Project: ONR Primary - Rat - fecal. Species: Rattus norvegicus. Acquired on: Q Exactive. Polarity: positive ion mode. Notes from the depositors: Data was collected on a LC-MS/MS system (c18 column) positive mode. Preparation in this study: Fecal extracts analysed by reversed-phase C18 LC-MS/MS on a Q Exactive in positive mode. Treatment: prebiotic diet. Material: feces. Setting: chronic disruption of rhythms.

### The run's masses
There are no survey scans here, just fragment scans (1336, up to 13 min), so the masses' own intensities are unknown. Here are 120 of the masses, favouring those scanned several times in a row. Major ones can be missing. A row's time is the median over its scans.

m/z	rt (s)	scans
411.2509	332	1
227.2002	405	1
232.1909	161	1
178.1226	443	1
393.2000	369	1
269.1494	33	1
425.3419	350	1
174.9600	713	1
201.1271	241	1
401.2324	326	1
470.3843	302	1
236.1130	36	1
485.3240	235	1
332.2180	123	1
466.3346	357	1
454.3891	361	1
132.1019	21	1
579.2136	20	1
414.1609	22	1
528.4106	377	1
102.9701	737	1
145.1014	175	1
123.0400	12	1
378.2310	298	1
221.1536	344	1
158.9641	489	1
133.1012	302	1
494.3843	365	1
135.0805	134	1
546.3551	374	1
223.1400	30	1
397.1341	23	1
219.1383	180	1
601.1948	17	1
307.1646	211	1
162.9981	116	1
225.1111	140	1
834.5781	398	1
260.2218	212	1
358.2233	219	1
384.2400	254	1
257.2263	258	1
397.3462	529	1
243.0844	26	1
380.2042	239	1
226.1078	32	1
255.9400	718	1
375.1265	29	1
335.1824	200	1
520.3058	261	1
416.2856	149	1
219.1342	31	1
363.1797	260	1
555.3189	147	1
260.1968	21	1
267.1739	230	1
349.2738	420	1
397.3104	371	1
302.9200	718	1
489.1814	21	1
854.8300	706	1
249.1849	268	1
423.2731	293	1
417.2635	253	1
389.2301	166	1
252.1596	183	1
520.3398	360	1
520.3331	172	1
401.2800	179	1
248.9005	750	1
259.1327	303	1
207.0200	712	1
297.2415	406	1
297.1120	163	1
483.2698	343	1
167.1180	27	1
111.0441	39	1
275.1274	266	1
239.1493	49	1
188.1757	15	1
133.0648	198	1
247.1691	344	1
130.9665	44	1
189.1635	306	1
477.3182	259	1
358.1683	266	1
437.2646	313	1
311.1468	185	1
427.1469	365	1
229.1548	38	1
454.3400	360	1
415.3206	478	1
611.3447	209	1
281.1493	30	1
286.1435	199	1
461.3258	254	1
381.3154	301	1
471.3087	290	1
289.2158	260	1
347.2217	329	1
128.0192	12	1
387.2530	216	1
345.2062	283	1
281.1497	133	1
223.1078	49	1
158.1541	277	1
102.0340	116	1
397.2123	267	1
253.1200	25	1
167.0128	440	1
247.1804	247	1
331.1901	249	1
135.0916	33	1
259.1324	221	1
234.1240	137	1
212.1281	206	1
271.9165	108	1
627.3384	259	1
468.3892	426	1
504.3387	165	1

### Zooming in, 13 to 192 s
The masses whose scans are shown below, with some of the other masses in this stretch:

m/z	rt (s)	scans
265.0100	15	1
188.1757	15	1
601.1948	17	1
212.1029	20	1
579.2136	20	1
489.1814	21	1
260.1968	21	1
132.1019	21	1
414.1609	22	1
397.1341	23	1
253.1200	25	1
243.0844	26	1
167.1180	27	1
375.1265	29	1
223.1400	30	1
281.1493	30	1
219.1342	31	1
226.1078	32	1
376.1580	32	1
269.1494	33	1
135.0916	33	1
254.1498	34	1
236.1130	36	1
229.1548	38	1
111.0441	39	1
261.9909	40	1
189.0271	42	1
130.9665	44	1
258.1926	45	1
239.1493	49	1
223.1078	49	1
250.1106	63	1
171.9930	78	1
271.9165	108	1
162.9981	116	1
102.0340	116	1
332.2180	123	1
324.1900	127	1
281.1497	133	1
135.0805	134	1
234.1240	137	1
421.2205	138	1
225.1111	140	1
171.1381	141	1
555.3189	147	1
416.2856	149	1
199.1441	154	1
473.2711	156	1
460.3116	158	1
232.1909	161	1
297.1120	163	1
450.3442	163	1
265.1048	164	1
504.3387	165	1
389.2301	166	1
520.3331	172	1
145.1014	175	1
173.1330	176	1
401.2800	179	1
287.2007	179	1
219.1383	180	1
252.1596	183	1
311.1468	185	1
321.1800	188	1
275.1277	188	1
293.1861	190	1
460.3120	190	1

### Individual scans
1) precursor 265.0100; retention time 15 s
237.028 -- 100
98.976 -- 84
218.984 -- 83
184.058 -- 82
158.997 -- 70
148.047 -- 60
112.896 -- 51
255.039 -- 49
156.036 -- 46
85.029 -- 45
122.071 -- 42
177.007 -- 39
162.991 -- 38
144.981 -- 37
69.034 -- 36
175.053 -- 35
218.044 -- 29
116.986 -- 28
Likely inorganic or metal-containing ion. A better scan would help confirm this. Estimated probability 0.78.

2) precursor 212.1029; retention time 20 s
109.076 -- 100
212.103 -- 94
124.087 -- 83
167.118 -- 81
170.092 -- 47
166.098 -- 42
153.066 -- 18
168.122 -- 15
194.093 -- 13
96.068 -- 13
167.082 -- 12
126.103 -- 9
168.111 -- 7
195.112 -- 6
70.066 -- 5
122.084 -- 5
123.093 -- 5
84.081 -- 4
[M+H]+ of C9H13N3O3; best candidate, uncertain: N-Acetyl-3-methylhistidine, CC(=O)NC(Cc1cncn1C)C(=O)O. Estimated probability 0.53.
Ranked candidates for C9H13N3O3 [M+H]+:
N-Acetyl-3-methylhistidine, CC(=O)NC(Cc1cncn1C)C(=O)O: 53%
none of these: 47%
Peak formulas, by exact mass:
212.103 = precursor
194.093 = C9H12N3O2+ (H2O lost)
170.092 = C7H12N3O2+ (C2H2O lost)
167.082 = C8H11N2O2+ (CH3NO lost)
166.098 = C8H12N3O+ (CH2O2 lost)
153.066 = C7H9N2O2+ (C2H5NO lost)
126.103 = C6H12N3+ (C3H2O3 lost)
124.087 = C6H10N3+ (C3H4O3 lost)
123.093 = C7H11N2+ (C2H3NO3 lost)
109.076 = C6H9N2+ (C3H5NO3 lost)
70.066 = C4H8N+ (C5H6N2O3 lost)

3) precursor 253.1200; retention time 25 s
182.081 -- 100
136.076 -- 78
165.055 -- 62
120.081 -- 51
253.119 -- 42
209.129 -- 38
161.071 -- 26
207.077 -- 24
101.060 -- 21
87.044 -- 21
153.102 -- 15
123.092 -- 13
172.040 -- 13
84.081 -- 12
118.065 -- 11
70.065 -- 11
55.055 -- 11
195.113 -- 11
Small ions: 136.076 C8H10NO+, 123.092 C7H11N2+, 120.081 C8H10N+, 118.065 C8H8N+, 101.060 C5H9O2+, 87.044 C4H7O2+, 84.081 C5H10N+, 70.065 C4H8N+, 55.055 C4H7+. Commonly read as 136.076 (tyrosine immonium), 120.081 (phenylalanine immonium), though other structures fit.

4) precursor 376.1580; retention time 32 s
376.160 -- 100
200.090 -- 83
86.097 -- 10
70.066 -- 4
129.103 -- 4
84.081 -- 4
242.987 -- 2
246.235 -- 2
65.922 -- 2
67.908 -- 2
Small ions: 129.103 C6H13N2O+, 86.097 C5H12N+, 70.066 C4H8N+. Formula candidates: C14H27NNaO9+, score 0.47.

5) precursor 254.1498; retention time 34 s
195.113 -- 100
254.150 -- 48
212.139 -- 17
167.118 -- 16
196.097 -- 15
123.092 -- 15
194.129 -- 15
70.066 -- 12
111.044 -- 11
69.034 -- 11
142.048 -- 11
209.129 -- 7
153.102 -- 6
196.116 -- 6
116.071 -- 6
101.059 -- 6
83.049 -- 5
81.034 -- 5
Likely formula C12H19N3O3 ([M+H]+, ion C12H20N3O3+). Estimated probability 0.77.
Ranked candidates for C12H19N3O3 [M+H]+:
CC(=O)NCCCC1NC(=O)C2CCCN2C1=O (in silico): 19%
none of these: 81%
Peak formulas, by exact mass:
254.150 = precursor
212.139 = C10H18N3O2+ (C2H2O lost)
209.129 = C11H17N2O2+ (CH3NO lost)
196.097 = C10H14NO3+ (C2H6N2 lost)
195.113 = C10H15N2O2+ (C2H5NO lost)
194.129 = C10H16N3O+ (C2H4O2 lost)
167.118 = C9H15N2O+ (C3H5NO2 lost)
153.102 = C8H13N2O+ (C4H7NO2 lost)
123.092 = C7H11N2+ (C5H9NO3 lost)
116.071 = C5H10NO2+ (C7H10N2O lost)
111.044 = C6H7O2+ (C6H13N3O lost)
101.059 = C5H9O2+ (C7H11N3O lost)
83.049 = C5H7O+ (C7H13N3O2 lost)
81.034 = C5H5O+ (C7H15N3O2 lost)
70.066 = C4H8N+ (C8H12N2O3 lost)
69.034 = C4H5O+ (C8H15N3O2 lost)

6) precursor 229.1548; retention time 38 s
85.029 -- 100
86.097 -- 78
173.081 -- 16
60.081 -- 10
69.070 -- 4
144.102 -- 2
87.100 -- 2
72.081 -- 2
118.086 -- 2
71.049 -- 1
Likely formula C11H20N2O3 ([M+H]+, ion C11H21N2O3+). Estimated probability 0.72. Likely class: Carboxylic acids and derivatives. A better scan would help confirm this.
Peak formulas, by exact mass:
86.097 = C5H12N+ (C6H9NO3 lost)
85.029 = C4H5O2+ (C7H16N2O lost)
60.081 = C3H10N+ (C8H11NO3 lost)

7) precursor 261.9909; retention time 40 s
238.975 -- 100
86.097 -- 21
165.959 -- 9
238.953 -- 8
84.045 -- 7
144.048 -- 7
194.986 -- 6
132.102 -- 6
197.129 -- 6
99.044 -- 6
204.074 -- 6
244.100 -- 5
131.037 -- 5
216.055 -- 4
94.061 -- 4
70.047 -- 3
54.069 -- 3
Not annotated.

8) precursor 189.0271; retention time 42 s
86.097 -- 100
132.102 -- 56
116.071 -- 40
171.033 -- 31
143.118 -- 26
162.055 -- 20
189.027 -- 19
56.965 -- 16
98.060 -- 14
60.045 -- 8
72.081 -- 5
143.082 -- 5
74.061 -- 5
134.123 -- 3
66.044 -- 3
Composition C7H6N2NaO3+; not identified further. Another ion of the same compound would help confirm this. Much of the strong signal is not assigned to this ion.

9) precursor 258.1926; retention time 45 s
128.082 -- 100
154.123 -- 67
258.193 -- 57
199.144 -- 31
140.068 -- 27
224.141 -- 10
Likely formula C11H23N5O2 ([M+H]+, ion C11H24N5O2+). Estimated probability 0.86. Likely class: Carboxylic acids and derivatives.
Ranked candidates for C11H23N5O2 [M+H]+:
CC(C)CC(NC(=O)CCCN=C(N)N)C(N)=O (in silico): 12%
CCC(C)C(NC(=O)CCCN=C(N)N)C(N)=O (in silico): 5%
none of these: 83%
Peak formulas, by exact mass:
258.193 = precursor
199.144 = C10H19N2O2+ (CH5N3 lost)
154.123 = C9H16NO+ (C2H8N4O lost)
128.082 = C5H10N3O+ (C6H14N2O lost)

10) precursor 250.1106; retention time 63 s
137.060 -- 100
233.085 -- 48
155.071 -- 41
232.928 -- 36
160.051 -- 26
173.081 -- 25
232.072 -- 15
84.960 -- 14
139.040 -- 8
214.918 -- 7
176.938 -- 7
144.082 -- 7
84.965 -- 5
Likely formula C10H16O4S ([M+NH4]+, ion C10H20NO4S+). Estimated probability 0.84.
Peak formulas, by exact mass:
233.085 = C10H17O4S+ (NH3 lost)
173.081 = C8H13O4+ (C2H7NS lost)
155.071 = C8H11O3+
137.060 = C8H9O2+

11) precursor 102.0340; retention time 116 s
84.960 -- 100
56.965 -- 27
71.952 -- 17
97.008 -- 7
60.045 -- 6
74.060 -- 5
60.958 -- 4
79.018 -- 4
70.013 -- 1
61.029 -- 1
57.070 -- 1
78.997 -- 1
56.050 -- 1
Unassigned.

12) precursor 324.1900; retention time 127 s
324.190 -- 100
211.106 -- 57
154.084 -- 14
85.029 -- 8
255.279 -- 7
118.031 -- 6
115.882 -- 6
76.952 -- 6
Ion formula probably C14H27N3NaO4+. Estimated probability 0.54.
Peak formulas, by exact mass:
324.190 = precursor
211.106 = C8H16N2NaO3+ (C6H11NO lost)
154.084 = C6H13NNaO2+ (C8H14N2O2 lost)
85.029 = C4H5O2+

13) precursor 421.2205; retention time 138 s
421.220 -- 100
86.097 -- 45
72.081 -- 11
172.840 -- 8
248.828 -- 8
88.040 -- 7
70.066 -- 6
Small ions: 86.097 C5H12N+, 72.081 C4H10N+, 70.066 C4H8N+. Commonly read as 86.097 (leucine or isoleucine immonium), though other structures fit.

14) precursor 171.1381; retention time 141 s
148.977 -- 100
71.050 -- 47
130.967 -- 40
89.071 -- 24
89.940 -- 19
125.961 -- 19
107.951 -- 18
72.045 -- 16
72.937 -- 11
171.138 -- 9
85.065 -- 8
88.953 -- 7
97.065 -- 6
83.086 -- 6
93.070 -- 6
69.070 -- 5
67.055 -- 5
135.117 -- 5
Composition C10H19O2+; not identified further. Much of the strong signal is not assigned to this ion.

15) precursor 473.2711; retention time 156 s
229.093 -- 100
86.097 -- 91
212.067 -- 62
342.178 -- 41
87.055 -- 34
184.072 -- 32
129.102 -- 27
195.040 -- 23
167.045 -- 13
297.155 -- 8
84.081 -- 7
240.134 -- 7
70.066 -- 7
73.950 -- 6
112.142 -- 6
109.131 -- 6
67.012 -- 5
Small ions: 87.055 C3H7N2O+, 86.097 C5H12N+, 84.081 C5H10N+, 70.066 C4H8N+.

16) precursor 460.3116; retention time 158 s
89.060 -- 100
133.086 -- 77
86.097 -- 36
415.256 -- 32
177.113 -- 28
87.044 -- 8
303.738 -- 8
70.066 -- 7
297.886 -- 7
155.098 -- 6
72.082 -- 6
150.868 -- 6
Ion formula probably C20H46NO10+. Estimated probability 0.88.
Peak formulas, by exact mass:
177.113 = C8H17O4+
133.086 = C6H13O3+
89.060 = C4H9O2+
87.044 = C4H7O2+

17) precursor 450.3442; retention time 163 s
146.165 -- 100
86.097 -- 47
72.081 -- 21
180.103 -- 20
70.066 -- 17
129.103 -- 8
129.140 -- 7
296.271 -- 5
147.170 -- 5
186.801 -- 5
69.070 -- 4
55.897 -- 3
Formula candidates: C24H44N5O3+, score 0.52. Top candidate: [M+H]+ of C24H43N5O3. If C24H44N5O3+: assigned ions: 180.103 C10H14NO2+, 146.165 C7H20N3+, 129.140 C7H17N2+, 129.103 C6H13N2O+, 86.097 C5H12N+, 72.081 C4H10N+, 70.066 C4H8N+, 69.070 C5H9+.

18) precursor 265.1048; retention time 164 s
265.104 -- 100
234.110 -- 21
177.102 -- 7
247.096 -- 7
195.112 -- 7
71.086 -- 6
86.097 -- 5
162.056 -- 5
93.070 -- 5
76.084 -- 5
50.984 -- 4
Small ions: 93.070 C7H9+, 86.097 C5H12N+, 71.086 C5H11+. Commonly read as 86.097 (leucine or isoleucine immonium), though other structures fit.

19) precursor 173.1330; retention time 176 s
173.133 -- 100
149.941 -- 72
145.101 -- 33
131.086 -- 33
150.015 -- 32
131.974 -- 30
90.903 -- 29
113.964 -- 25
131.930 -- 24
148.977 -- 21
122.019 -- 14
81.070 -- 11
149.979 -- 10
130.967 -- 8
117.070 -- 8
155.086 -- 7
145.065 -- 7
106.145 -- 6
Ion formula probably C13H17+. A better scan would help confirm this. Much of the strong signal is not assigned to this ion.

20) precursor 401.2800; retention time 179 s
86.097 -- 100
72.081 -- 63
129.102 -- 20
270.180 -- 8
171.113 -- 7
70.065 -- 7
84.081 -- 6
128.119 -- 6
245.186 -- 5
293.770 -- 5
Formula candidates: C24H37N2O3+, score 0.90. Top candidate: [M+H]+ of C24H36N2O3. If C24H37N2O3+: peaks explained: 245.186 C12H25N2O3+, 171.113 C8H15N2O2+, 129.102 C6H13N2O+, 86.097 C5H12N+, 84.081 C5H10N+, 72.081 C4H10N+, 70.065 C4H8N+.

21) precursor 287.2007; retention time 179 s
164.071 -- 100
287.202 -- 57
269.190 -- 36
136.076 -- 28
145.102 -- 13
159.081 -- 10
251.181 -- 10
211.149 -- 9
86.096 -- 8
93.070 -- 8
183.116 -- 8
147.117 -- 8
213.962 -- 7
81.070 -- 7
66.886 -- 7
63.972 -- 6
Composition C19H27O2+; not identified further. A better scan would help confirm this.

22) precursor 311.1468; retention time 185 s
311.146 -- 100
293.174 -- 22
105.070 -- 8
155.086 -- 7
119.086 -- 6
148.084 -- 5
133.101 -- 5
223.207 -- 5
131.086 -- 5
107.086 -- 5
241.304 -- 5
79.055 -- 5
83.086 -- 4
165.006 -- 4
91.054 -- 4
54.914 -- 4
Small ions: 155.086 C12H11+, 133.101 C10H13+, 131.086 C10H11+, 119.086 C9H11+, 107.086 C8H11+, 105.070 C8H9+, 91.054 C7H7+, 83.086 C6H11+, 79.055 C6H7+. Commonly read as 91.054 (benzyl or tropylium), though other structures fit.

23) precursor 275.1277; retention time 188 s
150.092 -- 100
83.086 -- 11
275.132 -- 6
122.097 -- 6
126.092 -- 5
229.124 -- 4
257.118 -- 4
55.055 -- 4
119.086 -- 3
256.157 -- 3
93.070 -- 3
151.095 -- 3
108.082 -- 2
Small ions: 150.092 C9H12NO+, 126.092 C7H12NO+, 122.097 C8H12N+, 83.086 C6H11+.

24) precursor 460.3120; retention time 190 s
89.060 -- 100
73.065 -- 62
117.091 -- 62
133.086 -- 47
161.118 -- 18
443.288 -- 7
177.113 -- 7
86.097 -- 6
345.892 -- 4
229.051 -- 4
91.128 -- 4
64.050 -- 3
[M+NH4]+ of C20H42O10, probably PEG-10EO, CCOCCOCCOCCOCCOCCOCCOCCOCCOCCO. Estimated probability 0.74.
Ranked candidates for C20H42O10 [M+NH4]+:
PEG-10EO, CCOCCOCCOCCOCCOCCOCCOCCOCCOCCO: 74%
none of these: 26%
Peak formulas, by exact mass:
177.113 = C8H17O4+
161.118 = C8H17O3+ from *CCOCCOCCOCC
133.086 = C6H13O3+
117.091 = C6H13O2+ from *CCOCCOCC
89.060 = C4H9O2+
73.065 = C4H9O+ from *CCOCC

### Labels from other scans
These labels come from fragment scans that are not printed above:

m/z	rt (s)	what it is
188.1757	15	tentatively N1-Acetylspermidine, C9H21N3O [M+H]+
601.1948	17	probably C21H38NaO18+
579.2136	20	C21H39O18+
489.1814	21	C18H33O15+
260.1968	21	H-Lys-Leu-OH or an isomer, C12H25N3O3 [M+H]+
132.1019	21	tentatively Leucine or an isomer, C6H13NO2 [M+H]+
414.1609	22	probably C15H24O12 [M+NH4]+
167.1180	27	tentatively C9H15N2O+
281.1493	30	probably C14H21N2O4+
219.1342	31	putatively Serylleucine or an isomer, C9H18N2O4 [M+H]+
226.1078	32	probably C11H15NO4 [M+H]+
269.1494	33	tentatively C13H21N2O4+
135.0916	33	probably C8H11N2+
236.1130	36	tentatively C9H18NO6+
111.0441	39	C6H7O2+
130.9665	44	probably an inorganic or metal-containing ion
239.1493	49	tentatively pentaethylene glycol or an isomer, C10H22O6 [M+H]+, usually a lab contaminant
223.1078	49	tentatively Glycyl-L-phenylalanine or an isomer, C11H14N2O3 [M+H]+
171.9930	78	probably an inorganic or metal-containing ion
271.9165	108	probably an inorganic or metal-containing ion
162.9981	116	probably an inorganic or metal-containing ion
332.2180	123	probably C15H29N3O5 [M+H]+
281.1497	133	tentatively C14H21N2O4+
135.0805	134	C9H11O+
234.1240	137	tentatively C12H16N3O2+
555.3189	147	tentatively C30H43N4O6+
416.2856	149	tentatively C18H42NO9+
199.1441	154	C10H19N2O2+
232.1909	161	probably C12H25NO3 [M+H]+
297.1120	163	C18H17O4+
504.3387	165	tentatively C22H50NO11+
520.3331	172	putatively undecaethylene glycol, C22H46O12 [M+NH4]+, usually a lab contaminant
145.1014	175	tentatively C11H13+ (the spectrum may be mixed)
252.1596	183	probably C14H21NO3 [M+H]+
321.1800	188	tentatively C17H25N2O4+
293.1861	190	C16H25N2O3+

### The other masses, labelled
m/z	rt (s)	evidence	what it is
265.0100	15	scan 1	probably an inorganic or metal-containing ion
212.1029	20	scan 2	tentatively N-Acetyl-3-methylhistidine, C9H13N3O3 [M+H]+
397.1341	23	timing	probably [M+H]+ of the molecule that gives 414.1609 (C15H24O12)
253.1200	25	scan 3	unknown
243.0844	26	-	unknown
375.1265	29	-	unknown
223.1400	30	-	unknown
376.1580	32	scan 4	unknown
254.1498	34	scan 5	probably C12H19N3O3 [M+H]+
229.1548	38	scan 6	probably C11H20N2O3 [M+H]+
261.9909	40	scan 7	unknown
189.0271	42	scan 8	probably C7H6N2NaO3+ (the spectrum may be mixed)
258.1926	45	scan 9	probably C11H23N5O2 [M+H]+
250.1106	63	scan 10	probably C10H16O4S [M+NH4]+
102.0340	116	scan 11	unknown
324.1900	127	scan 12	tentatively C14H27N3NaO4+
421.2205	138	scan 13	unknown
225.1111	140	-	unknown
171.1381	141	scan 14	probably C10H19O2+ (the spectrum may be mixed)
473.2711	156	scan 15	unknown
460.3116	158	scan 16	tentatively C20H46NO10+
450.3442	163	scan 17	unknown
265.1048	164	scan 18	unknown
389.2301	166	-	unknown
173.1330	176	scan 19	tentatively C13H17+ (the spectrum may be mixed)
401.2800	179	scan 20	unknown
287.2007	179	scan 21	probably C19H27O2+
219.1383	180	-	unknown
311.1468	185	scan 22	unknown
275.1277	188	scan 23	unknown
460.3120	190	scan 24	likely PEG-10EO, C20H42O10 [M+NH4]+, usually a lab contaminant

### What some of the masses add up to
- At 22 s, 2 masses probably come from one molecule, C15H24O12: 414.1609 [M+NH4]+ and 397.1341 [M+H]+.